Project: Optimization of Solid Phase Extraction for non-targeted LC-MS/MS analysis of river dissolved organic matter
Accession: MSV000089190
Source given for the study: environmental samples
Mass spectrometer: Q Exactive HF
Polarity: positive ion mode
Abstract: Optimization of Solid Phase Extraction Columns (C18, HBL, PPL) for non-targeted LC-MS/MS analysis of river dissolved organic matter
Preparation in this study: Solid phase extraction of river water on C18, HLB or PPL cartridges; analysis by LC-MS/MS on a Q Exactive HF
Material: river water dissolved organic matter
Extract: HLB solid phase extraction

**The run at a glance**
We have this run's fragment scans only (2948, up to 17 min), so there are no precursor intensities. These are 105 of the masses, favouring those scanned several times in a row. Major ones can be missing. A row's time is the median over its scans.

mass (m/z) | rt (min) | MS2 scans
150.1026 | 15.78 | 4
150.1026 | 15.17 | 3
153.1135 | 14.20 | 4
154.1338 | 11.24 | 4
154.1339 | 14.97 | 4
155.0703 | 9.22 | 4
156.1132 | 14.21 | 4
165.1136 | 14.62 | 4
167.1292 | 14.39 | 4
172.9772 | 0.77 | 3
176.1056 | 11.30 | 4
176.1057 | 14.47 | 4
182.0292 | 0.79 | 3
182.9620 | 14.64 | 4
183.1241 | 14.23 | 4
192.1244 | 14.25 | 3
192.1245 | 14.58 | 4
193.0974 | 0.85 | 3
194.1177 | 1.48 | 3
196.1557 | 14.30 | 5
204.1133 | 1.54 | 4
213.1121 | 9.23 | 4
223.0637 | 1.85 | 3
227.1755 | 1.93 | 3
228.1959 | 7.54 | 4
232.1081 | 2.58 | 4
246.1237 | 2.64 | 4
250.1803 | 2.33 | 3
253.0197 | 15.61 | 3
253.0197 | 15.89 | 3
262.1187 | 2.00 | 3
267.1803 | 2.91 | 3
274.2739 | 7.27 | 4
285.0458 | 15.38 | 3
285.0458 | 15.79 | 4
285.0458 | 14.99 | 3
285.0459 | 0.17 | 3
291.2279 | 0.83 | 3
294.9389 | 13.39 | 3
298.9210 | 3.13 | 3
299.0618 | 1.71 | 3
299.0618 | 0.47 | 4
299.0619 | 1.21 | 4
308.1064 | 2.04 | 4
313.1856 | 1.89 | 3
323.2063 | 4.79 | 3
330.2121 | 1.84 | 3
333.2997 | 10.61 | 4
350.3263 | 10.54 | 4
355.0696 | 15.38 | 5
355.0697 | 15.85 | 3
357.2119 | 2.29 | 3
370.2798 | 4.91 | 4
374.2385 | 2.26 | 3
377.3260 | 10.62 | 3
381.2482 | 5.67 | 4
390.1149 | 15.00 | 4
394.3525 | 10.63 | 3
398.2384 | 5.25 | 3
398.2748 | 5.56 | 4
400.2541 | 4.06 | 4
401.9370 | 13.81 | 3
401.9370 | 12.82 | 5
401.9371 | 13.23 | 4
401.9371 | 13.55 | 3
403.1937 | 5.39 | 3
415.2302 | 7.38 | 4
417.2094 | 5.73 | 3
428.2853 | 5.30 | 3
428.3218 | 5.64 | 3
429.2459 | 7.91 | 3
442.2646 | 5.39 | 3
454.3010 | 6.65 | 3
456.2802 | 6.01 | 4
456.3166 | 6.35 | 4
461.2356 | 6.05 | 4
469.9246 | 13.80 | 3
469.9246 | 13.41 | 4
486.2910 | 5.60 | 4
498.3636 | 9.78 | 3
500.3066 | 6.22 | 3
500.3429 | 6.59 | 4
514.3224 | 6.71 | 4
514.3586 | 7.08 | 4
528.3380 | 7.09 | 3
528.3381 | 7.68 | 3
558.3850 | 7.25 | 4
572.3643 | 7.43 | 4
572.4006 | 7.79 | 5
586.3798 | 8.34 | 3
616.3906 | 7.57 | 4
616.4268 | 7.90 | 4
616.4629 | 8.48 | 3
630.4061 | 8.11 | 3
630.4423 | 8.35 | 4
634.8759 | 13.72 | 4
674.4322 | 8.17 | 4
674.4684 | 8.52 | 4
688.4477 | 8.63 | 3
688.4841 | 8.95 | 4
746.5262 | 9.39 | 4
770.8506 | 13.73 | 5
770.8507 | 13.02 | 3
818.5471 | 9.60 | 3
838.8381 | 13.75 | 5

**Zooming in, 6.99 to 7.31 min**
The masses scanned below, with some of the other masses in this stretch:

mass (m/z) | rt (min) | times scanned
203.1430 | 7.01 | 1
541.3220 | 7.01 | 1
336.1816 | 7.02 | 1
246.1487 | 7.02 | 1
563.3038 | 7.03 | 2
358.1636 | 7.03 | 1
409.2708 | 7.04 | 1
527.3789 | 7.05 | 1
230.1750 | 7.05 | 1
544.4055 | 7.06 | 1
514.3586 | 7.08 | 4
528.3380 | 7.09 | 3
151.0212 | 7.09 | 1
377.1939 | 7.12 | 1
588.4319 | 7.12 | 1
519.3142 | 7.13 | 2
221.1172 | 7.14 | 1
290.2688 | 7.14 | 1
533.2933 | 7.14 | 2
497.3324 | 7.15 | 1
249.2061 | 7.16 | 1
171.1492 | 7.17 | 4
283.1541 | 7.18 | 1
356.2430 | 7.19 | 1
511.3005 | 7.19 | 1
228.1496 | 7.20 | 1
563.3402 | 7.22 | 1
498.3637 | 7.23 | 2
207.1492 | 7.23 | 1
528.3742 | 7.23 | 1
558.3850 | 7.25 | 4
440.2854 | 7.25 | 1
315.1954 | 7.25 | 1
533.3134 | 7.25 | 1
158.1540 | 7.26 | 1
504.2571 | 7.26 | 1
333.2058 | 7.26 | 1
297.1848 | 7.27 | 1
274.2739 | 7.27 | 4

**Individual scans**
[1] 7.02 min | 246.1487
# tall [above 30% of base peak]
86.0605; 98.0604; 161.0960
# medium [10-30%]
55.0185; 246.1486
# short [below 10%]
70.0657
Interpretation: Ion C15H20NO2+, likely [M+H]+ of C15H19NO2; structure open. Estimated probability 0.91. Class: Organooxygen compounds.
Annotated peaks: 55.0185 C3H3O+ | 70.0657 C4H8N+ | 86.0605 C4H8NO+ | 98.0604 C5H8NO+ | 161.0960 C11H13O+ | 246.1486 precursor

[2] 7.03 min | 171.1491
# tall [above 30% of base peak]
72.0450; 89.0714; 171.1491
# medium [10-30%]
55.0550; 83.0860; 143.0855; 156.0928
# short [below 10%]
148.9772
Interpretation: Ion C9H19N2O+, likely [M+H]+ of C9H18N2O; structure open. Estimated probability 0.89.
Annotated peaks: 55.0550 C4H7+ | 72.0450 C3H6NO+ | 83.0860 C6H11+ | 89.0714 C3H9N2O+ | 171.1491 precursor
Ranked candidates for C9H18N2O [M+H]+: 23% 3-Cyclohexyl-1,1-dimethylurea, CN(C)C(=O)NC1CCCCC1 | 77% something else

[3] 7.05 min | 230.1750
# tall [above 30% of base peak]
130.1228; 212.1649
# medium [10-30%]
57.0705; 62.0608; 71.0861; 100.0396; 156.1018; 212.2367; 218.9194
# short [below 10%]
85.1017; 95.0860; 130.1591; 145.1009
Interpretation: Likely Icaridin, CCC(C)OC(=O)N1CCCCC1CCO (C12H23NO3, [M+H]+). Estimated probability 0.71. Class: Piperidines.
Annotated peaks: 57.0705 C4H9+ | 62.0608 C2H8NO+ | 71.0861 C5H11+ | 85.1017 C6H13+ | 95.0860 C7H11+ | 100.0396 C4H6NO2+ | 130.1228 C7H16NO+ | 130.1591 C8H20N+ | 145.1009 C11H13+ | 156.1018 C8H14NO2+ | 212.1649 C12H22NO2+
Ranked candidates for C12H23NO3 [M+H]+: 71% Icaridin, CCC(C)OC(=O)N1CCCCC1CCO | 29% something else

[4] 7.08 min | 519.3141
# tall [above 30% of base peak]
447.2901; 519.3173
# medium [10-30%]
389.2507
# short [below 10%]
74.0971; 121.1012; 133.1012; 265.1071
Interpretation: Ion formula C24H48NaO10+; adduct and structure open. This ion alone may not settle the call.

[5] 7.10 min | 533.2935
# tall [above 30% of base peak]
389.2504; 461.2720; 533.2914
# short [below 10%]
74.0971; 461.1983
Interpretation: Ion formula probably C24H46NaO11+. This scan alone may not settle the call. Estimated probability 0.73.
Annotated peaks: 389.2504 C18H38NaO7+ | 461.2720 C21H42NaO9+ | 533.2914 precursor

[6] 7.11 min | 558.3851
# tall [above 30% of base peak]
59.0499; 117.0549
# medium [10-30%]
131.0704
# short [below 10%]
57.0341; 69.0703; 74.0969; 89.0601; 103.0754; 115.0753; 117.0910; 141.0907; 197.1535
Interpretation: Ion C26H56NO11+, likely [M+NH4]+ of C26H52O11; structure open. Estimated probability 0.85.
Annotated peaks: 57.0341 C3H5O+ | 59.0499 C3H7O+ | 69.0703 C5H9+ | 89.0601 C4H9O2+ | 103.0754 C5H11O2+ | 115.0753 C6H11O2+ | 117.0549 C5H9O3+ | 117.0910 C6H13O2+ | 131.0704 C6H11O3+ | 141.0907 C8H13O2+ | 197.1535 C12H21O2+
Ranked candidates for C26H52O11 [M+NH4]+: 11% CC(O)COC(C)COC(C)COC(C)COC(C)COC(C)COC(C)COC(C)COCC(=O)O (in silico) | 3% CC(CO)OCC(C)OCC(C)OCC(C)OCC(C)OCC(C)OCC(C)OCC(C)OCC(=O)O (in silico) | 86% something else

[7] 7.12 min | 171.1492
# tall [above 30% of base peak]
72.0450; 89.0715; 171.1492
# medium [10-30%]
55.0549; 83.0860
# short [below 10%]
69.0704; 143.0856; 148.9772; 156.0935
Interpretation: Ion C9H19N2O+, likely [M+H]+ of C9H18N2O; structure open. Estimated probability 0.89.
Annotated peaks: 55.0549 C4H7+ | 69.0704 C5H9+ | 72.0450 C3H6NO+ | 83.0860 C6H11+ | 89.0715 C3H9N2O+ | 171.1492 precursor
Ranked candidates for C9H18N2O [M+H]+: 23% 3-Cyclohexyl-1,1-dimethylurea, CN(C)C(=O)NC1CCCCC1 | 77% something else

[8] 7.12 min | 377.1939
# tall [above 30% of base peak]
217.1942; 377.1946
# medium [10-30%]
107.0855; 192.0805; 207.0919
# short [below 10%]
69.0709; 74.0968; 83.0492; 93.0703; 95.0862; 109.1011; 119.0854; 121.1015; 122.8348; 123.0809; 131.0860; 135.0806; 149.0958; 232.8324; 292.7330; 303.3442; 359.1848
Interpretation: Losses from the precursor: H2O to 359.1848. Fragments with one fitting formula: 135.0806 C9H11O+, 131.0860 C10H11+, 123.0809 C8H11O+, 121.1015 C9H13+, 119.0854 C9H11+, 109.1011 C8H13+, 107.0855 C8H11+, 95.0862 C7H11+, 93.0703 C7H9+, 83.0492 C5H7O+, 74.0968 C4H12N+.

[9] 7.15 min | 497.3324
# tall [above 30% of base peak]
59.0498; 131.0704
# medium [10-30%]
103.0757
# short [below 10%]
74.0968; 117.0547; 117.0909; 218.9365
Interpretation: Ion formula C24H49O10+; adduct and structure open. Estimated probability 0.97.
Annotated peaks: 59.0498 C3H7O+ | 103.0757 C5H11O2+ | 117.0547 C5H9O3+ | 117.0909 C6H13O2+ | 131.0704 C6H11O3+

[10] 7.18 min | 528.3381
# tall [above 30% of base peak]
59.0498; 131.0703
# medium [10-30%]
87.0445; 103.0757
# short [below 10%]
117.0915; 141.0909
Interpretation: Ion C24H50NO11+, likely [M+NH4]+ of C24H46O11; structure open. Estimated probability 0.86.
Annotated peaks: 59.0498 C3H7O+ | 87.0445 C4H7O2+ | 103.0757 C5H11O2+ | 117.0915 C6H13O2+ | 131.0703 C6H11O3+ | 141.0909 C8H13O2+

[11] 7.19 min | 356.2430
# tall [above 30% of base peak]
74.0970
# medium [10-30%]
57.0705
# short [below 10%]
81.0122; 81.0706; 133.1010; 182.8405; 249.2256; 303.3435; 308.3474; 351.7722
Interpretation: Ion formula C19H34NO5+; adduct and structure open. Estimated probability 0.99.
Annotated peaks: 57.0705 C4H9+ | 74.0970 C4H12N+ | 81.0706 C6H9+ | 133.1010 C10H13+

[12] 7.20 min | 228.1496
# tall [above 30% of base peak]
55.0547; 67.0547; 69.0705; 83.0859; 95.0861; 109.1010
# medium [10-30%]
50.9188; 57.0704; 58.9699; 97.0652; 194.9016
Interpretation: Ion formula probably C14H18N3+. Estimated probability 0.59.
Annotated peaks: 55.0547 C4H7+ | 57.0704 C4H9+ | 67.0547 C5H7+ | 69.0705 C5H9+ | 83.0859 C6H11+ | 95.0861 C7H11+ | 109.1010 C8H13+

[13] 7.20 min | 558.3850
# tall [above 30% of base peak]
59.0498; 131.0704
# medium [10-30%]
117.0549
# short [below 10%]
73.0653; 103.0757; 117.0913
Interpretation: Ion C26H56NO11+, likely [M+NH4]+ of C26H52O11; structure open. Estimated probability 0.86.
Annotated peaks: 59.0498 C3H7O+ | 73.0653 C4H9O+ | 103.0757 C5H11O2+ | 117.0549 C5H9O3+ | 117.0913 C6H13O2+ | 131.0704 C6H11O3+
Ranked candidates for C26H52O11 [M+NH4]+: 11% CC(O)COC(C)COC(C)COC(C)COC(C)COC(C)COC(C)COC(C)COCC(=O)O (in silico) | 3% CC(CO)OCC(C)OCC(C)OCC(C)OCC(C)OCC(C)OCC(C)OCC(C)OCC(=O)O (in silico) | 86% something else

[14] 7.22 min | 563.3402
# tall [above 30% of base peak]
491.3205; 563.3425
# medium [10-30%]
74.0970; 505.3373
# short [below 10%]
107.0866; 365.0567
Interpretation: Comes out with scan 6, and the two masses fit one molecule, C26H52O11, as [M+NH4]+ there and [M+Na]+ here. That would make the ion C26H52NaO11+.
Annotated peaks: 107.0866 C8H11+ | 491.3205 C23H48NaO9+ | 505.3373 C26H49O9+ | 563.3425 precursor

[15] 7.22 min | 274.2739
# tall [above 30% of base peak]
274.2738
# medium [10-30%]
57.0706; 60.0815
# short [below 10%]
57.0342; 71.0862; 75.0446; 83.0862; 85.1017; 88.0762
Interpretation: [M]+ of C16H36NO2; a weak lead is (3-decoxy-2-hydroxypropyl)-trimethylazanium, CCCCCCCCCCOCC(O)C[N+](C)(C)C or something close to it. Estimated probability 0.54.
Annotated peaks: 57.0342 C3H5O+ | 57.0706 C4H9+ | 60.0815 C3H10N+ | 71.0862 C5H11+ | 75.0446 C3H7O2+ | 83.0862 C6H11+ | 85.1017 C6H13+ | 88.0762 C4H10NO+ | 274.2738 precursor

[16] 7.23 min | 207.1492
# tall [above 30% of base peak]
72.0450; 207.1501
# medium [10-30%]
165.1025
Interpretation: Likely Isoproturon, CC(C)c1ccc(NC(=O)N(C)C)cc1 (C12H18N2O, [M+H]+). Estimated probability 0.87. Class: Benzene and substituted derivatives.
Annotated peaks: 72.0450 C3H6NO+ | 165.1025 C9H13N2O+ | 207.1501 precursor
Ranked candidates for C12H18N2O [M+H]+: 87% Isoproturon, CC(C)c1ccc(NC(=O)N(C)C)cc1 | 13% something else

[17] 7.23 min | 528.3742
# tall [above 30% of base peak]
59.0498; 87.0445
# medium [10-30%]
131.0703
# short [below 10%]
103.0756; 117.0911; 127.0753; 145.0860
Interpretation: Ion C25H54NO10+, likely [M+NH4]+ of C25H50O10; structure open. Estimated probability 0.86.
Annotated peaks: 59.0498 C3H7O+ | 87.0445 C4H7O2+ | 103.0756 C5H11O2+ | 117.0911 C6H13O2+ | 127.0753 C7H11O2+ | 131.0703 C6H11O3+ | 145.0860 C7H13O3+

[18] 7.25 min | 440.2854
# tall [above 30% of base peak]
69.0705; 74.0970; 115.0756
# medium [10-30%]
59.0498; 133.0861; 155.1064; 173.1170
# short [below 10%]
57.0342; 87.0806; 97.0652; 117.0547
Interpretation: Ion formula probably C20H42NO9+. Estimated probability 0.51.
Annotated peaks: 57.0342 C3H5O+ | 59.0498 C3H7O+ | 69.0705 C5H9+ | 87.0806 C5H11O+ | 97.0652 C6H9O+ | 115.0756 C6H11O2+ | 117.0547 C5H9O3+ | 133.0861 C6H13O3+ | 155.1064 C9H15O2+ | 173.1170 C9H17O3+

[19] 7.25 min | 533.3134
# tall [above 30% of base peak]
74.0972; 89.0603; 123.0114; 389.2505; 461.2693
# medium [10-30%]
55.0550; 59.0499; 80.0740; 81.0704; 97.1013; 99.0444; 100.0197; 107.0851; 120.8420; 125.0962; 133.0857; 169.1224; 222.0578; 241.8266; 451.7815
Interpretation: Fragments with one fitting formula: 169.1224 C10H17O2+, 133.0857 C6H13O3+, 125.0962 C8H13O+, 99.0444 C5H7O2+, 97.1013 C7H13+, 89.0603 C4H9O2+, 81.0704 C6H9+.

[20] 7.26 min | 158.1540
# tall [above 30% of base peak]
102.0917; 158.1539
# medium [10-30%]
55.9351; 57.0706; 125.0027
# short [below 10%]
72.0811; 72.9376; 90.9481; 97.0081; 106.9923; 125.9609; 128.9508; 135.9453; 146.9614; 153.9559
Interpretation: Ion C9H20NO+, likely [M+H]+ of C9H19NO; structure open. Estimated probability 0.89.
Annotated peaks: 57.0706 C4H9+ | 72.0811 C4H10N+ | 102.0917 C5H12NO+ | 158.1539 precursor
Ranked candidates for C9H19NO [M+H]+: 6% 3-methyl-N-(2-methylpropyl)butanamide, CC(C)CNC(=O)CC(C)C | 6% N-(2-methylpropyl)pentanamide, CCCCC(=O)NCC(C)C | 5% N,N-dibutylformamide, CCCCN(C=O)CCCC | 83% something else

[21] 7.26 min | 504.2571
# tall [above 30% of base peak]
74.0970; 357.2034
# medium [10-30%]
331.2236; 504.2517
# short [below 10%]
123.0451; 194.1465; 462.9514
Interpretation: Ion C25H39NNaO8+, likely [M+Na]+ of C25H39NO8; structure open. This ion alone may not settle the call. Estimated probability 0.76.
Annotated peaks: 74.0970 C4H12N+ | 123.0451 C7H7O2+ | 357.2034 C20H30NaO4+ | 504.2517 precursor

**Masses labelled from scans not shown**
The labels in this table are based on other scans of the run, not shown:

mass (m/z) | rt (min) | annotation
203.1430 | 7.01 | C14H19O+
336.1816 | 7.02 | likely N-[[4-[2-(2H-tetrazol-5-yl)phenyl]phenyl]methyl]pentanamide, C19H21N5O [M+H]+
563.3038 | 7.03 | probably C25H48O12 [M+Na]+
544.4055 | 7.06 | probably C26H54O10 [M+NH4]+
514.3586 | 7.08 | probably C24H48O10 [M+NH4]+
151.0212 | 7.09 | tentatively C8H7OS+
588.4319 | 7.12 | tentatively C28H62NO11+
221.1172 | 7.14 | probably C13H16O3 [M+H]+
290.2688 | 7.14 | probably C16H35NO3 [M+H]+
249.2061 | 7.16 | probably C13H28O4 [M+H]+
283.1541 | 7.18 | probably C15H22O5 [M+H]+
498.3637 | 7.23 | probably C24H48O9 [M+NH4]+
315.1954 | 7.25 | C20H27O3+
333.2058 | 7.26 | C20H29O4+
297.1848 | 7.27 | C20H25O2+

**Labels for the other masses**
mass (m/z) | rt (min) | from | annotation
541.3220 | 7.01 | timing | probably [M+H]+ of the molecule that gives 563.3038 (C25H48O12)
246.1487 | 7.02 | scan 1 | probably C15H19NO2 [M+H]+
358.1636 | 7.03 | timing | probably [M+Na]+ of the molecule that gives 336.1816 (C19H21N5O)
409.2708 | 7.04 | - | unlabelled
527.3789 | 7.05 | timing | probably [M+H]+ of the molecule that gives 544.4055 (C26H54O10)
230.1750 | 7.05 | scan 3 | likely Icaridin, C12H23NO3 [M+H]+
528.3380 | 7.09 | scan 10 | probably C24H46O11 [M+NH4]+
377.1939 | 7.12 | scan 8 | unlabelled
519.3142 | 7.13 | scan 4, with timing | probably [M+Na]+ of the molecule that gives 514.3586 (C24H48O10)
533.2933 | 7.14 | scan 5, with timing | probably [M+Na]+ of the molecule that gives 528.3380 (C24H46O11)
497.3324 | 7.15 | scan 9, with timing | probably [M+H]+ of the molecule that gives 514.3586 (C24H48O10)
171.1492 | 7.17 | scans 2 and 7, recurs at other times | probably C9H18N2O [M+H]+ (perhaps background, or a peak's tail)
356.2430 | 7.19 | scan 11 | C19H34NO5+
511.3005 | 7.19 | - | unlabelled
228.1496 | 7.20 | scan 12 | tentatively C14H18N3+
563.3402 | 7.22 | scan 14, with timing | probably [M+Na]+ of the molecule that gives 558.3850 (C26H52O11)
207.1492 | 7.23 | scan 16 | likely Isoproturon, C12H18N2O [M+H]+
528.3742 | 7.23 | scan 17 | probably C25H50O10 [M+NH4]+
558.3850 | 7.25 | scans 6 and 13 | probably C26H52O11 [M+NH4]+
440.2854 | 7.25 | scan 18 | tentatively C20H42NO9+
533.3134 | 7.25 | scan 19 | unlabelled
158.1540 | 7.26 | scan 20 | probably C9H19NO [M+H]+
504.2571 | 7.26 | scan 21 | probably C25H39NO8 [M+Na]+
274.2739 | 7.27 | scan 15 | tentatively (3-decoxy-2-hydroxypropyl)-trimethylazanium or an isomer, C16H36NO2 [M]+, usually a lab contaminant

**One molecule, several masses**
- At 7.02 min, 2 masses probably come from one molecule, likely N-[[4-[2-(2H-tetrazol-5-yl)phenyl]phenyl]methyl]pentanamide (C19H21N5O): 336.1816 [M+H]+ and 358.1636 [M+Na]+.
- At 7.03 min, 2 masses probably come from one molecule, C25H48O12: 563.3038 [M+Na]+ and 541.3220 [M+H]+.
- At 7.06 min, 2 masses probably come from one molecule, C26H54O10: 544.4055 [M+NH4]+ and 527.3789 [M+H]+.
- At 7.08 min, 3 masses probably come from one molecule, C24H48O10: 514.3586 [M+NH4]+, 497.3324 [M+H]+ and 519.3142 [M+Na]+.
- At 7.09 min, 2 masses probably come from one molecule, C24H46O11: 528.3380 [M+NH4]+ and 533.2933 [M+Na]+.
- At 7.25 min, 2 masses probably come from one molecule, C26H52O11: 558.3850 [M+NH4]+ and 563.3402 [M+Na]+.